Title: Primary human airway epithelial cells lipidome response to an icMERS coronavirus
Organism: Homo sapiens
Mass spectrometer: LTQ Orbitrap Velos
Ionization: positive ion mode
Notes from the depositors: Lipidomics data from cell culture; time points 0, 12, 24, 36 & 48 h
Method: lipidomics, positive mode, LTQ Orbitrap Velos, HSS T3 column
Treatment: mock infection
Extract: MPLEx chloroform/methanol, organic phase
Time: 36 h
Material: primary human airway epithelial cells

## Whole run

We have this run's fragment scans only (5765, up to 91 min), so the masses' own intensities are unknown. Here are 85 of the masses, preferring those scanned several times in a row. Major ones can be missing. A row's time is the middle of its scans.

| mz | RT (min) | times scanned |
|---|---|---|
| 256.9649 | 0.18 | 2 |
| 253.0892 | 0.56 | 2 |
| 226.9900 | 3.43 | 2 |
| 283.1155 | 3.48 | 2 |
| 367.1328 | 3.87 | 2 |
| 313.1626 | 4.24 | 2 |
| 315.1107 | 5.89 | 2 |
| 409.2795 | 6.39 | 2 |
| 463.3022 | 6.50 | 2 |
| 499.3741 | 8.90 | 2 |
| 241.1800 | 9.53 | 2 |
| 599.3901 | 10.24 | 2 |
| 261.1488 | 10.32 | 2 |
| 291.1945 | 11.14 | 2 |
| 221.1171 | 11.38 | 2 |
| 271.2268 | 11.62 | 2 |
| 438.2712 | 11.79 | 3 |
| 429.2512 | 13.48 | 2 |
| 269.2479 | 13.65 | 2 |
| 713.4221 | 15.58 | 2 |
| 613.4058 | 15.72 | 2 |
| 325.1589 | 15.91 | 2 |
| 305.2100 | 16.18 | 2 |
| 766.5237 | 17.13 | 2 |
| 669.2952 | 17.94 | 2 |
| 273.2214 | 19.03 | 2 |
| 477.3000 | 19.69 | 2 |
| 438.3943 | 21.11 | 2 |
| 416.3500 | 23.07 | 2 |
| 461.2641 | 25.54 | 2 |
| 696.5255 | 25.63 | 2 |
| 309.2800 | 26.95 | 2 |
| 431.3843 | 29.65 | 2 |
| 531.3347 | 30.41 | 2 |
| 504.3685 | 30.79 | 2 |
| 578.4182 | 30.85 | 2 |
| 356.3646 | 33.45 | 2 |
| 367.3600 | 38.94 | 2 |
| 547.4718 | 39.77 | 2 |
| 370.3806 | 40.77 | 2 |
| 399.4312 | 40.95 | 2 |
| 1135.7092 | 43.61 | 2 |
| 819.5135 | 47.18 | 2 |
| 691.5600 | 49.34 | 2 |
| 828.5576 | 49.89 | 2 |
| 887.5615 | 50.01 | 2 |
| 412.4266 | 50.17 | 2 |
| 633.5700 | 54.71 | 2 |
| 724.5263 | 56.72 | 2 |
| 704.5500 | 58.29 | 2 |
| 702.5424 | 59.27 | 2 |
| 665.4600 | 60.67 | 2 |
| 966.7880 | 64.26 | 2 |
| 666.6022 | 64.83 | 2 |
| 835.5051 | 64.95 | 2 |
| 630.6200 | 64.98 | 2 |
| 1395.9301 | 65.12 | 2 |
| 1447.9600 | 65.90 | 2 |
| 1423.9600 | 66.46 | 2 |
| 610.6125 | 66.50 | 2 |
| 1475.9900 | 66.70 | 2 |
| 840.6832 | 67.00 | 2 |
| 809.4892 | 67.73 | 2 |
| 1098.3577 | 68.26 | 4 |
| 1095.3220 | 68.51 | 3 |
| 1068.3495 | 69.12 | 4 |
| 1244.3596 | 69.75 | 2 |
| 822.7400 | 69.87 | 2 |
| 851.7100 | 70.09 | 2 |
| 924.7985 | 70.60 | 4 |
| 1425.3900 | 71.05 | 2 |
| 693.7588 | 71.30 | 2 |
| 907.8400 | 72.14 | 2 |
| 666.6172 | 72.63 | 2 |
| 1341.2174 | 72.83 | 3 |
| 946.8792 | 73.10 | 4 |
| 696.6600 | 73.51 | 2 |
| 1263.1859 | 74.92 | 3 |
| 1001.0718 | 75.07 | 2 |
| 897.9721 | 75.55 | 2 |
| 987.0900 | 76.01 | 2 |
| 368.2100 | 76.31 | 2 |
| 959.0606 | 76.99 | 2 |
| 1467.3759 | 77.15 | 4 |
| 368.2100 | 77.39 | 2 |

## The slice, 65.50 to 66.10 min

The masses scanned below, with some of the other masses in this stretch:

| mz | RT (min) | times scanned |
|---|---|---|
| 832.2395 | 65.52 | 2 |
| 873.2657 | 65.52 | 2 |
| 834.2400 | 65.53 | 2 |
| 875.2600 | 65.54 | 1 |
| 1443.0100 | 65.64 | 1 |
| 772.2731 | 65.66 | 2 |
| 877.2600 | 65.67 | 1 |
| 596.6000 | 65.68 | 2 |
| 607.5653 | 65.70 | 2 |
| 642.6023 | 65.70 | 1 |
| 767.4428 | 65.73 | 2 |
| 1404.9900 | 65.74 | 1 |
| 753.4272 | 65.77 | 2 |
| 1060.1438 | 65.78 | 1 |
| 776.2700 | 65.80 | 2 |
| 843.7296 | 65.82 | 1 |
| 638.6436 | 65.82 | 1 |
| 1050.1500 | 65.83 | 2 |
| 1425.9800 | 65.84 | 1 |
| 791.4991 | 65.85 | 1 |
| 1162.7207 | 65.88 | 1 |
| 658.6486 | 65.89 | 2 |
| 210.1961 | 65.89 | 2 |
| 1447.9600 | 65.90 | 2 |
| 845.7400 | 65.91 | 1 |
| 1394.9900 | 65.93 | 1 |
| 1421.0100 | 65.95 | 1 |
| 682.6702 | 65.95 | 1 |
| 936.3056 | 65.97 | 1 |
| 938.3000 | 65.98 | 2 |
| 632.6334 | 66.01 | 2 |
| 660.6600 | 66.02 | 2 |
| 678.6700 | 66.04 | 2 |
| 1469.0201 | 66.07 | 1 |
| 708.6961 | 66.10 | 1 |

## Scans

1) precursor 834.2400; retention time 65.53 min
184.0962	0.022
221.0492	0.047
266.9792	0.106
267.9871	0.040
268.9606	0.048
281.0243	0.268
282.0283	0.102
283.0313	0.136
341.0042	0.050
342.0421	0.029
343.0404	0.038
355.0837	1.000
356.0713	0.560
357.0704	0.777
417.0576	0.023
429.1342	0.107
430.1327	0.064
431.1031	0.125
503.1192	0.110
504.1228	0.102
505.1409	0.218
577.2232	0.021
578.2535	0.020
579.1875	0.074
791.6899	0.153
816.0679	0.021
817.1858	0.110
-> Reads as siloxane background ion. A better scan would help confirm this.

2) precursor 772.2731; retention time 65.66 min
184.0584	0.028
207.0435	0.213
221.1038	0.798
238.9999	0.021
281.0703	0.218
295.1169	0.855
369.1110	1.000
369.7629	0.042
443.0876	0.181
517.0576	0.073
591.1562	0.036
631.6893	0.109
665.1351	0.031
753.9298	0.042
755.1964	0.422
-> Reads as siloxane background ion. A better scan would help confirm this.

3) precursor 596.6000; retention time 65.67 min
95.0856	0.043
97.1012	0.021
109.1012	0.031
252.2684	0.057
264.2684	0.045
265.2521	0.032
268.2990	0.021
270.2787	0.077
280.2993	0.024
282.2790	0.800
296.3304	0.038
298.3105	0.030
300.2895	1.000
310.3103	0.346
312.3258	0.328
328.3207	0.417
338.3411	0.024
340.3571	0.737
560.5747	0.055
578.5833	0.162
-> Formula candidates: C38H78NO3+ 0.57. Assuming C38H78NO3+: fragment formulas: 578.5833 C38H76NO2+, 560.5747 C38H74NO+, 340.3571 C22H46NO+, 328.3207 C20H42NO2+, 312.3258 C20H42NO+, 310.3103 C20H40NO+, 300.2895 C18H38NO2+, 282.2790 C18H36NO+, 270.2787 C17H36NO+, 264.2684 C18H34N+, 252.2684 C17H34N+, 95.0856 C7H11+. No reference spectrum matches. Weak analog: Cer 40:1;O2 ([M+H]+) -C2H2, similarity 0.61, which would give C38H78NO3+.

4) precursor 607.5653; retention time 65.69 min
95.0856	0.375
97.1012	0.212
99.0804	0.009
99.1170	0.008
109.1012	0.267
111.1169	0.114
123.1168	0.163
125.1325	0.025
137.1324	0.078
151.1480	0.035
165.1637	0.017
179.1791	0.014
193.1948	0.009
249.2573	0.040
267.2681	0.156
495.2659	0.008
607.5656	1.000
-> Composition C39H75O4+; not identified further.
Peak assignments:
  607.5656: precursor
  267.2681: C18H35O+
  249.2573: C18H33+
  165.1637: C12H21+
  151.1480: C11H19+
  137.1324: C10H17+
  125.1325: C9H17+
  123.1168: C9H15+
  111.1169: C8H15+
  109.1012: C8H13+
  97.1012: C7H13+
  95.0856: C7H11+

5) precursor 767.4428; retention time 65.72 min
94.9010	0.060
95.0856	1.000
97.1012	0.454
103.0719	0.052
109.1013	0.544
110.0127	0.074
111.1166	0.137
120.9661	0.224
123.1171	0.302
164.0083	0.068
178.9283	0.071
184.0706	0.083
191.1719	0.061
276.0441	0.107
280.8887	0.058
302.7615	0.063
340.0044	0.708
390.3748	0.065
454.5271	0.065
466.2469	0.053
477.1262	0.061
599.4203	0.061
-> Small ions: 123.1171 C9H15+, 111.1166 C8H15+, 109.1013 C8H13+, 97.1012 C7H13+, 95.0856 C7H11+. Formula: undetermined. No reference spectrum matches.

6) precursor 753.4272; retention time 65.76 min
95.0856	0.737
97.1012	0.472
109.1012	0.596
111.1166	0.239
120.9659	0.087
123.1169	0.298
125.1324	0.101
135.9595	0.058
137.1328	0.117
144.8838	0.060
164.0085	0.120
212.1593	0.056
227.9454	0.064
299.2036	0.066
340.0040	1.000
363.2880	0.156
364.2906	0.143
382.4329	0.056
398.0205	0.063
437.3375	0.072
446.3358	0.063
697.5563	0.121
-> Small ions: 137.1328 C10H17+, 125.1324 C9H17+, 123.1169 C9H15+, 111.1166 C8H15+, 109.1012 C8H13+, 97.1012 C7H13+, 95.0856 C7H11+. Formula: undetermined. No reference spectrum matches.

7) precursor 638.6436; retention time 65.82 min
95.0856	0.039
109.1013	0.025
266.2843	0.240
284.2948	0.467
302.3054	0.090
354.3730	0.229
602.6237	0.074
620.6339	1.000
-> Likely the lipid Cer 41:0;O2 (C41H83NO3, [M+H]+).
Peak assignments:
  620.6339: C41H82NO2+
  602.6237: C41H80NO+
  354.3730: C23H48NO+
  302.3054: C18H40NO2+
  284.2948: C18H38NO+
  266.2843: C18H36N+

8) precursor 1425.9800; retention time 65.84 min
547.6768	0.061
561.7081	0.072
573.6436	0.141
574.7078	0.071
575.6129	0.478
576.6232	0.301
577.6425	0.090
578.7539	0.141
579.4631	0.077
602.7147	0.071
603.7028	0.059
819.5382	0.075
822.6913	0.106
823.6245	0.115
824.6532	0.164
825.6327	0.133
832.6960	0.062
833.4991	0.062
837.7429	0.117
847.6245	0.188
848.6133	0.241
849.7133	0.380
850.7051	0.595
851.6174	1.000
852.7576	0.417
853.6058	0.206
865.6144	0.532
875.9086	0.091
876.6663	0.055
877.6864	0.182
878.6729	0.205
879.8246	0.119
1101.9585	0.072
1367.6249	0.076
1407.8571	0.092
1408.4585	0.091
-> Best ion formula, uncertain: C79H143O17P2+. This ion alone may not settle the call. Some main peaks are unassigned, so the spectrum may be mixed.

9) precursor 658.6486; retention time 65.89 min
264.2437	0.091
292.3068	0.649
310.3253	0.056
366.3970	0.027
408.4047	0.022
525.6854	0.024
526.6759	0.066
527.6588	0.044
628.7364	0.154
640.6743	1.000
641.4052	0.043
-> Composition C44H84NO2+; not identified further. A better scan would help confirm this. Some main peaks are unassigned, so the spectrum may be mixed.

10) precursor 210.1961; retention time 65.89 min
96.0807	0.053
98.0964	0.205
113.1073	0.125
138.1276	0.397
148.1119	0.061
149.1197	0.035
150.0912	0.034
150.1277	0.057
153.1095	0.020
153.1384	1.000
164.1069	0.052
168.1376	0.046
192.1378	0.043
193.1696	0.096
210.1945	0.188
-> Ion C12H24N3+, likely [M+H]+ of C12H23N3; structure open.
Peak assignments:
  210.1945: precursor
  193.1696: C12H21N2+
  153.1384: C9H17N2+
  150.1277: C10H16N+
  138.1276: C9H16N+
  113.1073: C6H13N2+
  98.0964: C6H12N+
  96.0807: C6H10N+

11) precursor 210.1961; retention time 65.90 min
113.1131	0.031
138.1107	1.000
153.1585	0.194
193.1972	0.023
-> Composition C12H24N3+; not identified further. A better scan would help confirm this. Some main peaks are unassigned, so the spectrum may be mixed.

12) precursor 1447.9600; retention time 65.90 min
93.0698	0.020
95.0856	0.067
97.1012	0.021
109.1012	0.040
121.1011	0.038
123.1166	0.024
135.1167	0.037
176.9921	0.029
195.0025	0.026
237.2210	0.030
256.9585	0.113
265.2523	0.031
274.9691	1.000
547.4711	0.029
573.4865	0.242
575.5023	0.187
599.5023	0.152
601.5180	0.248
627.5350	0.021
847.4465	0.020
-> Best ion formula, uncertain: C79H142NaO17P2+.
Peak assignments:
  256.9585: C3H8NaO8P2+
  95.0856: C7H11+

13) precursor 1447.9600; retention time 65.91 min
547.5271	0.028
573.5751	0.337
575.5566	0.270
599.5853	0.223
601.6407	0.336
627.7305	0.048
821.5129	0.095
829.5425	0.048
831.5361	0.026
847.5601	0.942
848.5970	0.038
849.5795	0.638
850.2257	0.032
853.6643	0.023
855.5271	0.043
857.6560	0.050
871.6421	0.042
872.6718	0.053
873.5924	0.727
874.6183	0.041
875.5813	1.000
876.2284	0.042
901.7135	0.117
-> Best ion formula, uncertain: C79H142NaO17P2+. This ion alone may not settle the call. Some main peaks are unassigned, so the spectrum may be mixed.

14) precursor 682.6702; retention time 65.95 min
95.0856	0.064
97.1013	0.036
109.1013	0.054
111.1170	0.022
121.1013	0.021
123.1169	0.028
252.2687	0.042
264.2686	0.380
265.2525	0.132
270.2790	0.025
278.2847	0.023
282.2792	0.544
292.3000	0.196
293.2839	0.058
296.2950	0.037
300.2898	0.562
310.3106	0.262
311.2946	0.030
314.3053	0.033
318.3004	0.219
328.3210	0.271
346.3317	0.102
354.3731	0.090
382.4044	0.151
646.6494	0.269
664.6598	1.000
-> Ion C43H88NO4+, likely [M+H]+ of C43H87NO4; structure open. Likely class: Sphingolipids.
Peak assignments:
  664.6598: C43H86NO3+
  646.6494: C43H84NO2+
  382.4044: C25H52NO+
  354.3731: C23H48NO+
  346.3317: C20H44NO3+
  328.3210: C20H42NO2+
  318.3004: C18H40NO3+
  310.3106: C20H40NO+
  300.2898: C18H38NO2+
  293.2839: C20H37O+
  292.3000: C20H38N+
  282.2792: C18H36NO+
  265.2525: C18H33O+
  264.2686: C18H34N+
  252.2687: C17H34N+
  109.1013: C8H13+
  95.0856: C7H11+

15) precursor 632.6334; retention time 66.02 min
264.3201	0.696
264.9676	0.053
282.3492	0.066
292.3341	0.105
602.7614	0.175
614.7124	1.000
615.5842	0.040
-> Composition C42H82NO2+; not identified further. A better scan would help confirm this. Some main peaks are unassigned, so the spectrum may be mixed.

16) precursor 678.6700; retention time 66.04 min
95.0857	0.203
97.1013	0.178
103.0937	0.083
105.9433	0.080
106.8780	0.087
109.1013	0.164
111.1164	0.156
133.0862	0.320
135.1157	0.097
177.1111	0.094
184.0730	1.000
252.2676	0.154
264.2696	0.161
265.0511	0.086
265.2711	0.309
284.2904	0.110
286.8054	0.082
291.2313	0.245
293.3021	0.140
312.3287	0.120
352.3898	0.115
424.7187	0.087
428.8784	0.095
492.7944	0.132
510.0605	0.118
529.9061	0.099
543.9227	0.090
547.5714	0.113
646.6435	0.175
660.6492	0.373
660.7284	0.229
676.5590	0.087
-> Mass differences fit CH4O to 646.6435. Small ions: 111.1164 C8H15+, 109.1013 C8H13+, 97.1013 C7H13+, 95.0857 C7H11+. Formula: undetermined. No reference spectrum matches.

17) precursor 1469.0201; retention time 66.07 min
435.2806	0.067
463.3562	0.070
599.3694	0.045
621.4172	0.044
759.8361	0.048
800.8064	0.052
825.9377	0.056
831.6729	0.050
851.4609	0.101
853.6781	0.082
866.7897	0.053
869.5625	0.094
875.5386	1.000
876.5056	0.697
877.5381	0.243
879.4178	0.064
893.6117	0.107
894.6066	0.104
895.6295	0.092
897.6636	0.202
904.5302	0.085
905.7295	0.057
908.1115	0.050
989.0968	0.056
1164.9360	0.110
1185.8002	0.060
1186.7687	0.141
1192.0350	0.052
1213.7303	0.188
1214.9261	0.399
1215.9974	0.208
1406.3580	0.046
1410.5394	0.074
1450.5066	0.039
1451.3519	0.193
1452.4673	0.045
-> Best ion formula, uncertain: C81H148NO17P2+. Some main peaks are unassigned, so the spectrum may be mixed.

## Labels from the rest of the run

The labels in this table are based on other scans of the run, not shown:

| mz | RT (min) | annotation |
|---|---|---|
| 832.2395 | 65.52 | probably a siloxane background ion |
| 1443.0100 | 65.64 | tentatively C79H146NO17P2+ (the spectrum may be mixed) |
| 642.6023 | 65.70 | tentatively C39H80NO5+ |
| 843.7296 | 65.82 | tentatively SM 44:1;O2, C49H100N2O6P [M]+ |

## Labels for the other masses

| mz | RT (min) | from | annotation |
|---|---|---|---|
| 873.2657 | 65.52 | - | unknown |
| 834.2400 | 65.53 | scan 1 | probably a siloxane background ion |
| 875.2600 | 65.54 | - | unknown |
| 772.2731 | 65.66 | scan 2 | probably a siloxane background ion |
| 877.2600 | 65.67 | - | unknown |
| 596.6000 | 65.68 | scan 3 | unknown |
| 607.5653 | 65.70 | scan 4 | C39H75O4+ |
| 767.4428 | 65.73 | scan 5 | unknown |
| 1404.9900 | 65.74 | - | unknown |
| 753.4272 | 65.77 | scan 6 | unknown |
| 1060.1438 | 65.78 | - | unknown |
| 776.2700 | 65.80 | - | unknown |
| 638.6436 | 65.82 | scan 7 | likely Cer 41:0;O2, C41H83NO3 [M+H]+ |
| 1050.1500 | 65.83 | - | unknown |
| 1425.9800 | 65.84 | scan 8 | tentatively C79H143O17P2+ (the spectrum may be mixed) |
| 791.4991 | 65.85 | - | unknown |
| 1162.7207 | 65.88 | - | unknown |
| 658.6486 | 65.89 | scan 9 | probably C44H84NO2+ (the spectrum may be mixed) |
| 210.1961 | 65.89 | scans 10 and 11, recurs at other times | probably C12H23N3 [M+H]+ (perhaps background, or a peak's tail) |
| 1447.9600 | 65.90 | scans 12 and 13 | tentatively C79H142NaO17P2+ |
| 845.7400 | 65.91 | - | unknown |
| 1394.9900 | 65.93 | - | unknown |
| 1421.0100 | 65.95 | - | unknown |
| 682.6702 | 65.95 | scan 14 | probably C43H87NO4 [M+H]+ |
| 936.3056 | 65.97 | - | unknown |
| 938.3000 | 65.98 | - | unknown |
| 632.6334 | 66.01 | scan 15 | probably C42H82NO2+ (the spectrum may be mixed) |
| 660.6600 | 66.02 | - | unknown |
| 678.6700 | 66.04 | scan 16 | unknown |
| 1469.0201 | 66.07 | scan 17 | tentatively C81H148NO17P2+ (the spectrum may be mixed) |
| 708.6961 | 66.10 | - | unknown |